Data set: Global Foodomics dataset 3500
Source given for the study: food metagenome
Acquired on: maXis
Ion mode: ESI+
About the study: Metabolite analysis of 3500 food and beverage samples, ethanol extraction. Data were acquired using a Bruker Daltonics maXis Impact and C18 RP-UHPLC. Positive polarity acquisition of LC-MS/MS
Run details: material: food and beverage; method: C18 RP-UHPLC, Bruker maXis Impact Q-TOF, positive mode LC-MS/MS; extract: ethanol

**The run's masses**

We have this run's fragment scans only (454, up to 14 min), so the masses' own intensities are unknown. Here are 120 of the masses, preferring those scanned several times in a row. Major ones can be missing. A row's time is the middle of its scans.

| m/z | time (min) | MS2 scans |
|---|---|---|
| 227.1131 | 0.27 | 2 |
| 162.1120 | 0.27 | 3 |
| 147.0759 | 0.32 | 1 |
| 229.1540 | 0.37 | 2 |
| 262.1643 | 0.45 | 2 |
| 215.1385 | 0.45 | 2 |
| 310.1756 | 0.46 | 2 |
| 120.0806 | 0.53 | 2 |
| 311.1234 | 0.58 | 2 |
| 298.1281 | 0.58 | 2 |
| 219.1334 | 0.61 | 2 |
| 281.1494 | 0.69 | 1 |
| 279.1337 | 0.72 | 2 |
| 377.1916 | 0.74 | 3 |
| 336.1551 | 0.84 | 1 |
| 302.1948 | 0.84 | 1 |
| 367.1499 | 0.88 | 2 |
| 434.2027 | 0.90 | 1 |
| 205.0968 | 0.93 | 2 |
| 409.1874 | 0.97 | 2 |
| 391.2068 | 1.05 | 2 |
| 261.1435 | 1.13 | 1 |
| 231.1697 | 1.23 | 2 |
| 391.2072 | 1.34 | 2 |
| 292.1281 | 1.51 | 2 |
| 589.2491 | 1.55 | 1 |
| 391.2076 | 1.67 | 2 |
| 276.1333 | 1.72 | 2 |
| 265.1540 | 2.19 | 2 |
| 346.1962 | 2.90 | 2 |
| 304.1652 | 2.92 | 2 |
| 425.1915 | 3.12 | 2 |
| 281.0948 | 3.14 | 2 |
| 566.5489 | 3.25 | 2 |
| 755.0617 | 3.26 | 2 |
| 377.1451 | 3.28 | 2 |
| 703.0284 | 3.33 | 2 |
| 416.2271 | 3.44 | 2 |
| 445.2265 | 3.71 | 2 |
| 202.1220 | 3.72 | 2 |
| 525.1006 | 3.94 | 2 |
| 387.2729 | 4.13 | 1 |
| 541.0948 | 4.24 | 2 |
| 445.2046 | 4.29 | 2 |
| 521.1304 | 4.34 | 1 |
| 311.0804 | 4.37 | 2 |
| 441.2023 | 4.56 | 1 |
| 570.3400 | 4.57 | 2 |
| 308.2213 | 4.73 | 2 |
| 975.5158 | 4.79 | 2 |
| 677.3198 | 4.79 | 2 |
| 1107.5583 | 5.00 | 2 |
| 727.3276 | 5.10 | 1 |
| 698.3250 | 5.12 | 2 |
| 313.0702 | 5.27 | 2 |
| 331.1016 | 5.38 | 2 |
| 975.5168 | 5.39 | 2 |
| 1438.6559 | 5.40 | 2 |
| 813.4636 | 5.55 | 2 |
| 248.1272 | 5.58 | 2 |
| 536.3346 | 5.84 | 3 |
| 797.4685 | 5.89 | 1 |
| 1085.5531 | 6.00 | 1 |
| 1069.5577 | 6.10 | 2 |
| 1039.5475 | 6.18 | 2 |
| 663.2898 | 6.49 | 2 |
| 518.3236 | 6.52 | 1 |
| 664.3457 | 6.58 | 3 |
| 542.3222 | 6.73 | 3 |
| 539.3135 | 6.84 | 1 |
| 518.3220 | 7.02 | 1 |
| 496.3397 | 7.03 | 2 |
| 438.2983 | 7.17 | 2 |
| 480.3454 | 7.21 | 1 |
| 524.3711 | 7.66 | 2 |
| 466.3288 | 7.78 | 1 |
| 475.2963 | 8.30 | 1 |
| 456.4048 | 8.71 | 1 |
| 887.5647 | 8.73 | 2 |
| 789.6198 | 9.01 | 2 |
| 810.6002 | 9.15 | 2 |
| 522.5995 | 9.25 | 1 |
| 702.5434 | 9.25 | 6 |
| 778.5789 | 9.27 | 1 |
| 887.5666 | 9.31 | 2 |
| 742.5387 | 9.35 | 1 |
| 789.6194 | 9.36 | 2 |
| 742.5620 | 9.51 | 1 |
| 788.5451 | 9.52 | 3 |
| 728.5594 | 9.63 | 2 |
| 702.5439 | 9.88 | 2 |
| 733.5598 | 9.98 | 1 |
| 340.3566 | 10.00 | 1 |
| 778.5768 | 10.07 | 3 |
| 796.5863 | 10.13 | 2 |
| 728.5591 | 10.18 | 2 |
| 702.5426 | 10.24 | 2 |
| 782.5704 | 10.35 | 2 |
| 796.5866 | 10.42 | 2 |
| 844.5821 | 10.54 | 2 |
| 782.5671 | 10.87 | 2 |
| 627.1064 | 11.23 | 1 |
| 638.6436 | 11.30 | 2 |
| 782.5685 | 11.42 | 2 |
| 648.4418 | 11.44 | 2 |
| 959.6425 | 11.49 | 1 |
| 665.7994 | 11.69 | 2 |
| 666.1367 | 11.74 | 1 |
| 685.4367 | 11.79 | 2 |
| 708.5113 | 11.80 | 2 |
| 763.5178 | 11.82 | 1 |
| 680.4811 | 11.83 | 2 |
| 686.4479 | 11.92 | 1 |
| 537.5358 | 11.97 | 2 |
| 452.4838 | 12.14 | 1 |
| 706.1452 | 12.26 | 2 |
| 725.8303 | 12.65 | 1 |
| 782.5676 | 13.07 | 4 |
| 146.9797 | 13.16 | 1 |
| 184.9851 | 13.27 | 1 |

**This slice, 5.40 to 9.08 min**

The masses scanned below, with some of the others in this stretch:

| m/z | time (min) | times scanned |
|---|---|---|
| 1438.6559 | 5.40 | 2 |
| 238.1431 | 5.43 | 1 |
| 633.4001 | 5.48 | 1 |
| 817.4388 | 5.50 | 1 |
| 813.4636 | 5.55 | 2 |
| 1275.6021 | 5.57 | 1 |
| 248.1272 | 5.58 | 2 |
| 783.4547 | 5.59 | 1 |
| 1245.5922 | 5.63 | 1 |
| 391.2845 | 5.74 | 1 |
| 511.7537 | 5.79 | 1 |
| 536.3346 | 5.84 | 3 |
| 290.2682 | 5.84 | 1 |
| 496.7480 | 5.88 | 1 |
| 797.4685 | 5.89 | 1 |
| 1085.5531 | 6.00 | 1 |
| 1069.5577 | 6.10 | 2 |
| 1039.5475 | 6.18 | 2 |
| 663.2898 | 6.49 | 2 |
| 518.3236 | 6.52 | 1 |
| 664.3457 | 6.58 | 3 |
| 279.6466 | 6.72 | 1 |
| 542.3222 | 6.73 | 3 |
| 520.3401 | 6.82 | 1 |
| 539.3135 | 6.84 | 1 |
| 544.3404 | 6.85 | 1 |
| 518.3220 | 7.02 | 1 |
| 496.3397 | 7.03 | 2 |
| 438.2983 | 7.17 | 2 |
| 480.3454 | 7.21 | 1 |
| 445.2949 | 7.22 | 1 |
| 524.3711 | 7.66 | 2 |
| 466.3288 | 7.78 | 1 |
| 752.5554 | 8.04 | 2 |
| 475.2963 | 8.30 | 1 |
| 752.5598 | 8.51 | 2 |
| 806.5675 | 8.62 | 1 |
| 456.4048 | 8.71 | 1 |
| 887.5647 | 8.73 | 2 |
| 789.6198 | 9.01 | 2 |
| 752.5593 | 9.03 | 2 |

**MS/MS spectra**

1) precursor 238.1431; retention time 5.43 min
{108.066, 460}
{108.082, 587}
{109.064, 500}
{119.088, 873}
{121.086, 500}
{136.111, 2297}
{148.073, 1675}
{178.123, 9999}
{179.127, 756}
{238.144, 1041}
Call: Mass differences fit C2H4O2 to 178.123. Assigned product ions: 178.123 C11H16NO+, 109.064 C7H9O+, 108.082 C7H10N+. Ion C13H20NO3+, likely [M+H]+ of C13H19NO3; structure open. Confidence 0.85.

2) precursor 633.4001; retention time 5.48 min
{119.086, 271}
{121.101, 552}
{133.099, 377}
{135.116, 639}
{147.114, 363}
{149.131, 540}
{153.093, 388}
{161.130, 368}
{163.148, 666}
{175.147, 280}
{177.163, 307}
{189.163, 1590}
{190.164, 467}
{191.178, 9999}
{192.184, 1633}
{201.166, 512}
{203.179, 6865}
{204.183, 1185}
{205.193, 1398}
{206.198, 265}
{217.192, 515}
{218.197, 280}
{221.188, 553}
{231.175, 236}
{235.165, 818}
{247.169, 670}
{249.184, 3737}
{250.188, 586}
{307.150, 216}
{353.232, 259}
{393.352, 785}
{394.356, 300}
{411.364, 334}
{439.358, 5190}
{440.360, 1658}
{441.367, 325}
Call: Peaks explained: 439.358 C30H47O2+, 249.184 C16H25O2+, 203.179 C15H23+, 191.178 C14H23+. [M+H]+ of C36H56O9; probably Calenduloside E, CC1(C)CCC2(C(=O)O)CCC3(C)C(=CCC4C5(C)CCC(OC6OC(C(=O)O)C(O)C(O)C6O)C(C)(C)C5CCC43C)C2C1 or a near isomer. Confidence 0.79.

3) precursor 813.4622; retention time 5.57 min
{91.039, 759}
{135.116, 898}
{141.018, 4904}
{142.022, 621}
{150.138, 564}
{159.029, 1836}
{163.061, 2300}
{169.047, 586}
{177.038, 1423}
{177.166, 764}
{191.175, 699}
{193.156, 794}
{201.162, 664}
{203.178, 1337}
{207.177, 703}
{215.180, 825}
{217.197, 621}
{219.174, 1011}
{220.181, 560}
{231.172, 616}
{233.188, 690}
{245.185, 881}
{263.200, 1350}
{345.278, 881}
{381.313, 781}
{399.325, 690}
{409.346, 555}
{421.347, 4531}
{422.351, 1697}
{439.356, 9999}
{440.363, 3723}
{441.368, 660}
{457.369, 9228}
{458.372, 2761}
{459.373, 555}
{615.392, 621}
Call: Assigned product ions: 457.369 C30H49O3+, 439.356 C30H47O2+. [M+H]+ of C42H68O15; a weak lead is Kudzusaponin SA1, CC1(C)CC2C3=CCC4C5(C)CCC(OC6OC(C(=O)O)C(O)C(O)C6OC6OC(CO)C(O)C(O)C6O)C(C)(CO)C5CCC4(C)C3(C)CCC2(C)C(O)C1O or something close to it. Confidence 0.52.
Ranked candidates for C42H68O15 [M+H]+: Kudzusaponin SA1, CC1(C)CC2C3=CCC4C5(C)CCC(OC6OC(C(=O)O)C(O)C(O)C6OC6OC(CO)C(O)C(O)C6O)C(C)(CO)C5CCC4(C)C3(C)CCC2(C)C(O)C1O (0.35); CC1(CO)CCC2(CO)C(O)CC3(C)C(=CCC4C5(C)CCC(OC6OC(C(=O)O)C(O)C(OC7OC(CO)C(O)C(O)C7O)C6O)C(C)(C)C5CCC43C)C2C1 (0.04); CC1(CO)CC(O)C2(C)CCC3(C)C(=CCC4C5(C)CCC(OC6OC(C(=O)O)C(O)C(O)C6OC6OC(CO)C(O)C(O)C6O)C(C)(CO)C5CCC43C)C2C1 (0.04); something else (0.57)

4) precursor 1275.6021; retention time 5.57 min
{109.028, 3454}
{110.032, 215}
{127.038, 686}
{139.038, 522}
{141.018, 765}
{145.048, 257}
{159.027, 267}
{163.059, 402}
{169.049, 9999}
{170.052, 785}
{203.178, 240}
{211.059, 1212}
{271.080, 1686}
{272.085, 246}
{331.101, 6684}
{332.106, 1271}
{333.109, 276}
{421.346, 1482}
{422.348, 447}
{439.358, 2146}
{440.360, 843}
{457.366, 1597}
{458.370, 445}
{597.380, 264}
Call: Assigned ions: 457.366 C30H49O3+, 439.358 C30H47O2+, 331.101 C14H19O9+, 271.080 C12H15O7+, 169.049 C8H9O4+, 109.028 C6H5O2+. [M+H]+ of C61H94O28; probably Soyasaponin Af, CC(=O)OCC1OC(OC2C(O)COC(OC3C(O)C(C)(C)CC4C5=CCC6C7(C)CCC(OC8OC(C(=O)O)C(O)C(O)C8OC8OC(CO)C(O)C(O)C8O)C(C)(CO)C7CCC6(C)C5(C)CCC43C)C2O)C(OC(C)=O)C(OC(C)=O)C1OC(C)=O or a near isomer. Confidence 0.78.

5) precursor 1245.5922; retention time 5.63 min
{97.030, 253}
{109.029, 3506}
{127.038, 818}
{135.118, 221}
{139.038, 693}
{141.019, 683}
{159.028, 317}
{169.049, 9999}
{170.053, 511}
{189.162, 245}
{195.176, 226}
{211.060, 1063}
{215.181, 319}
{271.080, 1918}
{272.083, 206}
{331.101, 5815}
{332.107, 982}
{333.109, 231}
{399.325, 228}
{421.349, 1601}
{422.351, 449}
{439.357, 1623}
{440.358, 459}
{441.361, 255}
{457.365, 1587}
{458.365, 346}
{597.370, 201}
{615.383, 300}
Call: [M+H]+ of C60H92O27; a weak lead is Soyasaponin Ah, CC(=O)OCC1OC(OC2C(O)COC(OC3C(O)C(C)(C)CC4C5=CCC6C7(C)CCC(OC8OC(C(=O)O)C(O)C(O)C8OC8OCC(O)C(O)C8O)C(C)(CO)C7CCC6(C)C5(C)CCC43C)C2O)C(OC(C)=O)C(OC(C)=O)C1OC(C)=O or something close to it. Confidence 0.69.

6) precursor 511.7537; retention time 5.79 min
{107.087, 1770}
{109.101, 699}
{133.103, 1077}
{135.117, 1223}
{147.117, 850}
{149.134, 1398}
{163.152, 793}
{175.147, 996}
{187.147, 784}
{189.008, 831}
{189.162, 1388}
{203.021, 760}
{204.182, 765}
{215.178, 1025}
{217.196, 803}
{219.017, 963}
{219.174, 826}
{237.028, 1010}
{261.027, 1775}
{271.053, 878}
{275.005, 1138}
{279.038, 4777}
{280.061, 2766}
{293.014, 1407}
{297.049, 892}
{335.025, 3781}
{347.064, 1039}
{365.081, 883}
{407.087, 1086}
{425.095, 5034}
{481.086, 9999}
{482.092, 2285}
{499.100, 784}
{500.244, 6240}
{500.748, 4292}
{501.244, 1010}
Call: Fragments with one fitting formula: 147.117 C11H15+, 135.117 C10H15+, 109.101 C8H13+.

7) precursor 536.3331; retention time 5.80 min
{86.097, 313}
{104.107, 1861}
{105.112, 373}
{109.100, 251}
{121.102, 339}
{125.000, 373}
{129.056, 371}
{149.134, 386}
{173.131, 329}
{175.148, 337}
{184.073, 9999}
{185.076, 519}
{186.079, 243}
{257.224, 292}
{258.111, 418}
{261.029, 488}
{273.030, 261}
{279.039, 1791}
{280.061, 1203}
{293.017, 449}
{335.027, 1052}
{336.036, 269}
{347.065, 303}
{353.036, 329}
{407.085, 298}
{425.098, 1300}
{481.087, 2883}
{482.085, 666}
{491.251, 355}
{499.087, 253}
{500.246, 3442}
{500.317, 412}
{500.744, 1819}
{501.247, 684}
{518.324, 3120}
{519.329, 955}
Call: Mass differences fit H2O to 518.324. Fragments: 518.324 C26H49NO7P+, 184.073 C5H15NO4P+, 104.107 C5H14NO+. Likely the lipid PC 18:1 (C26H50NO8P, [M+H]+). Confidence 0.79.

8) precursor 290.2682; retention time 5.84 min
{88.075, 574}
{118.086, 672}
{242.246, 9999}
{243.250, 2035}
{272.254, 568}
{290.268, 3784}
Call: Assigned product ions: 242.246 C15H32NO+, 118.086 C5H12NO2+, 88.075 C4H10NO+. Ion C16H36NO3+, likely [M+H]+ of C16H35NO3; structure open. Confidence 0.81.
Ranked candidates for C16H35NO3 [M+H]+: N,N-bis(2-hydroxyethyl)dodecan-1-amine oxide, CCCCCCCCCCCC[N+]([O-])(CCO)CCO (0.46); something else (0.54)

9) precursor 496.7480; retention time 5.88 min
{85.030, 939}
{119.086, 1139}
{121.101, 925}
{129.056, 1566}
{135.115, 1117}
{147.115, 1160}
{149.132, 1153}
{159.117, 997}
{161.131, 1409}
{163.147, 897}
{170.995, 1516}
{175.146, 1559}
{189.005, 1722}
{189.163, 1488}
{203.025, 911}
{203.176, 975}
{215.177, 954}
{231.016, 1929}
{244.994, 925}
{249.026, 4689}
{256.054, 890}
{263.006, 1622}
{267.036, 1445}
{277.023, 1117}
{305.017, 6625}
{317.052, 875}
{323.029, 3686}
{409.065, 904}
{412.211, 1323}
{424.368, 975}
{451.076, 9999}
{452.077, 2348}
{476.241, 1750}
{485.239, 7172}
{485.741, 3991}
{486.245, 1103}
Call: Fragments with one fitting formula: 159.117 C12H15+, 149.132 C11H17+, 121.101 C9H13+, 119.086 C9H11+.

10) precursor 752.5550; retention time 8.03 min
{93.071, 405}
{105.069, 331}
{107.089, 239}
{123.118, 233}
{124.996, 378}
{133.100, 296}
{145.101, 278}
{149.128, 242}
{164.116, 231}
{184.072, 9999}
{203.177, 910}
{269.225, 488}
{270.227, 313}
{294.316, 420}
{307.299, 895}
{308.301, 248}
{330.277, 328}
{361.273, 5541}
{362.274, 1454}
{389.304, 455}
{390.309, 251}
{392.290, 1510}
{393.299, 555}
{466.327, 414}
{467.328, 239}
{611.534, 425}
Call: The ion is C43H79NO7P+. Confidence 0.95.

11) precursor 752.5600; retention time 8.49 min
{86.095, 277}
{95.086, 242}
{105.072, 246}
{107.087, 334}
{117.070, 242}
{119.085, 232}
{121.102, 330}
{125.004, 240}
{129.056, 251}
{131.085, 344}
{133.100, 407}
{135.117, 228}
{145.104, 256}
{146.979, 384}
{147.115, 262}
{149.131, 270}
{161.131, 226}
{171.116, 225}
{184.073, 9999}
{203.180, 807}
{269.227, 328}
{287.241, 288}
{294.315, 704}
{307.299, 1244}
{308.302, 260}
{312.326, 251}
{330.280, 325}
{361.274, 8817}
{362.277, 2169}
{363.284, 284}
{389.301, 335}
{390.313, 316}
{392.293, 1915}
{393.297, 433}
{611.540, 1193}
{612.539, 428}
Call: The ion is C43H79NO7P+. Confidence 0.99.

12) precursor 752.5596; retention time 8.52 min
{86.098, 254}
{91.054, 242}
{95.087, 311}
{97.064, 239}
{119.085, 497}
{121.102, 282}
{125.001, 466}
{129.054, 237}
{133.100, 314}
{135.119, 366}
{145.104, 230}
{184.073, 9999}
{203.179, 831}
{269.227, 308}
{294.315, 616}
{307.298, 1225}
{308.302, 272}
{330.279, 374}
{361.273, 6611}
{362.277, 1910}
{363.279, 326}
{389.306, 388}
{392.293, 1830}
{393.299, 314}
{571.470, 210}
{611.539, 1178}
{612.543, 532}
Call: Assigned product ions: 361.273 C23H37O3+, 307.298 C21H39O+, 184.073 C5H15NO4P+. The ion is C43H79NO7P+. Confidence 0.99. Class: Glycerophospholipids.

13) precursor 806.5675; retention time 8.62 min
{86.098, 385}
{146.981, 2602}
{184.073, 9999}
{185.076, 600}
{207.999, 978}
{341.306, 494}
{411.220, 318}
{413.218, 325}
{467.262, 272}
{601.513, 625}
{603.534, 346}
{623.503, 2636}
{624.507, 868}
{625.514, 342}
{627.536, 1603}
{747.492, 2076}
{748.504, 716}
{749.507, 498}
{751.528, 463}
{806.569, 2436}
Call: Assigned product ions: 749.507 C43H74O8P+, 747.492 C43H72O8P+, 184.073 C5H15NO4P+. Ion C46H81NO8P+, likely [M+H]+ of C46H80NO8P; structure open. Confidence 0.93.

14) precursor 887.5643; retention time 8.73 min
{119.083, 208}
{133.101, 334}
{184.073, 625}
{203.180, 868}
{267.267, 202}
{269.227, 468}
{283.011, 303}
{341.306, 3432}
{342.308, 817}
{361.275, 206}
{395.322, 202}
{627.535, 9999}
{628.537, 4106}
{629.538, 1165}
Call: Peaks explained: 627.535 C41H71O4+, 341.306 C21H41O3+, 269.227 C20H29+, 203.180 C15H23+. Ion C47H84O13P+, likely [M+H]+ of C47H83O13P; structure open. Confidence 0.99. Class: Glycerophospholipids.

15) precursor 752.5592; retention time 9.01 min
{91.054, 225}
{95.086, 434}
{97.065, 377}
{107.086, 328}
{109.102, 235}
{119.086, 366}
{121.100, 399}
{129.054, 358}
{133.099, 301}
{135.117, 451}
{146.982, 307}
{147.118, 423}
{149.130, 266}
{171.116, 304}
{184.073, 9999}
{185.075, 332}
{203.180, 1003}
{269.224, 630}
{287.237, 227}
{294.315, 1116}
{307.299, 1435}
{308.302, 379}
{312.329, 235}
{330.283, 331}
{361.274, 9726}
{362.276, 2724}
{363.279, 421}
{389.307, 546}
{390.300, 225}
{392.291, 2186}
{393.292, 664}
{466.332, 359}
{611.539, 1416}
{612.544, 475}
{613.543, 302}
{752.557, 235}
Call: Fragments: 392.291 C20H43NO4P+, 361.274 C23H37O3+, 307.299 C21H39O+, 184.073 C5H15NO4P+. The ion is C43H79NO7P+. Confidence 0.99.

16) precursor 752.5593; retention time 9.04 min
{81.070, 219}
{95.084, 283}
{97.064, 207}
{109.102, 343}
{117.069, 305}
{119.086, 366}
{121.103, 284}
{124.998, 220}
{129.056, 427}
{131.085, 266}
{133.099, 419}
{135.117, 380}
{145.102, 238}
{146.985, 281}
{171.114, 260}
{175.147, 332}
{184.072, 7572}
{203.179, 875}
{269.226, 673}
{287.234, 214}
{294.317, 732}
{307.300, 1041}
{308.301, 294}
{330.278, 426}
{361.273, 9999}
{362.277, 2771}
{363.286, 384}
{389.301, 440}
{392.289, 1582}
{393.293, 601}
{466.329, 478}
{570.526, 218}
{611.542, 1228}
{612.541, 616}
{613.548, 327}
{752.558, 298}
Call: Assigned product ions: 611.542 C41H71O3+, 392.289 C20H43NO4P+, 361.273 C23H37O3+, 307.300 C21H39O+, 203.179 C15H23+, 184.072 C5H15NO4P+. The ion is C43H79NO7P+. Confidence 1.00.

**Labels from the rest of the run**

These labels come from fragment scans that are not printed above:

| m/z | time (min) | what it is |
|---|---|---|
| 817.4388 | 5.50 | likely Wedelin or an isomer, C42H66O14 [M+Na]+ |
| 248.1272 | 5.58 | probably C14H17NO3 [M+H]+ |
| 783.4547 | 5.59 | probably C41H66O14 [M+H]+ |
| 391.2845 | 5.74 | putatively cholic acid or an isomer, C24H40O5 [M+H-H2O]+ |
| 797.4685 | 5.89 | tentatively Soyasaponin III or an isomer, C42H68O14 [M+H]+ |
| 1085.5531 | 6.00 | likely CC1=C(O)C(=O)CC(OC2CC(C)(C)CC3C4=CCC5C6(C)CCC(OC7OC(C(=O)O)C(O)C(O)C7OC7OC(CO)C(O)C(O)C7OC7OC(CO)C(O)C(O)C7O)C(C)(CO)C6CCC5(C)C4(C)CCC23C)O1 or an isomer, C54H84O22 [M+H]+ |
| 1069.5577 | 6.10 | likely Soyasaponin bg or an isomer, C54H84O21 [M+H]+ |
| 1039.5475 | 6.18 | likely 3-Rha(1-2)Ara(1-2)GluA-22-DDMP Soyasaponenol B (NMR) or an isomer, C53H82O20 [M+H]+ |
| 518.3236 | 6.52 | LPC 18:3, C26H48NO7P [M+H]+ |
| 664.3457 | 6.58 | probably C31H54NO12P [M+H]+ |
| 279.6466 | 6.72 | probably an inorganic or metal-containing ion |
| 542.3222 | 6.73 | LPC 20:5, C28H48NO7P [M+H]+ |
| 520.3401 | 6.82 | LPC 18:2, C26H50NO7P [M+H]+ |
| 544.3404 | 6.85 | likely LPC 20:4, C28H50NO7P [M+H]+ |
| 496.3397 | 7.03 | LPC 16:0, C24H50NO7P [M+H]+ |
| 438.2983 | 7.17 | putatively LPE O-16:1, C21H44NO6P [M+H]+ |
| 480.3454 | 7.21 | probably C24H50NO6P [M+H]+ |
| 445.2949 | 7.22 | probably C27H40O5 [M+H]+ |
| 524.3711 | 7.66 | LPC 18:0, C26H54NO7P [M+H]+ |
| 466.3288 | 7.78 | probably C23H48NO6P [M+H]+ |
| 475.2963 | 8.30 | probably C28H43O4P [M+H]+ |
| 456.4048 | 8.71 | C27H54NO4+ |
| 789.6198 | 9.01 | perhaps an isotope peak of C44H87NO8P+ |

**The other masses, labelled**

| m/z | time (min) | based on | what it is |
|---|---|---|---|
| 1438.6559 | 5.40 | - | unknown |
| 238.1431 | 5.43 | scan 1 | probably C13H19NO3 [M+H]+ |
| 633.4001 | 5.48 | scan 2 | likely Calenduloside E or an isomer, C36H56O9 [M+H]+ |
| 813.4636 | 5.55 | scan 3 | tentatively Kudzusaponin SA1 or an isomer, C42H68O15 [M+H]+ |
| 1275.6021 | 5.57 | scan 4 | likely Soyasaponin Af or an isomer, C61H94O28 [M+H]+ |
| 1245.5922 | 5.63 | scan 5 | tentatively Soyasaponin Ah or an isomer, C60H92O27 [M+H]+ |
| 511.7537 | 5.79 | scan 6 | unknown |
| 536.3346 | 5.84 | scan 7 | likely PC 18:1, C26H50NO8P [M+H]+ |
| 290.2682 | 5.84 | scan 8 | probably C16H35NO3 [M+H]+ |
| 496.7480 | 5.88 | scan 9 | unknown |
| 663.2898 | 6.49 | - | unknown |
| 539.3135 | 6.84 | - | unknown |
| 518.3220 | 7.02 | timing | probably [M+Na]+ of the molecule that gives 496.3397 (LPC 16:0) |
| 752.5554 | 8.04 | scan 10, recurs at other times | C43H79NO7P+ (perhaps background, or a peak's tail) |
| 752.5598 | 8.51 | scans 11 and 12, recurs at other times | C43H79NO7P+ (perhaps background, or a peak's tail) |
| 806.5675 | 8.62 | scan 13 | probably C46H80NO8P [M+H]+ |
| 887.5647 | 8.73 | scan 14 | probably C47H83O13P [M+H]+ |
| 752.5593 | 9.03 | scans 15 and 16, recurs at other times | C43H79NO7P+ (perhaps background, or a peak's tail) |

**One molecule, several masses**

- At 7.03 min, 2 masses probably come from one molecule, LPC 16:0 (C24H50NO7P): 496.3397 [M+H]+ and 518.3220 [M+Na]+.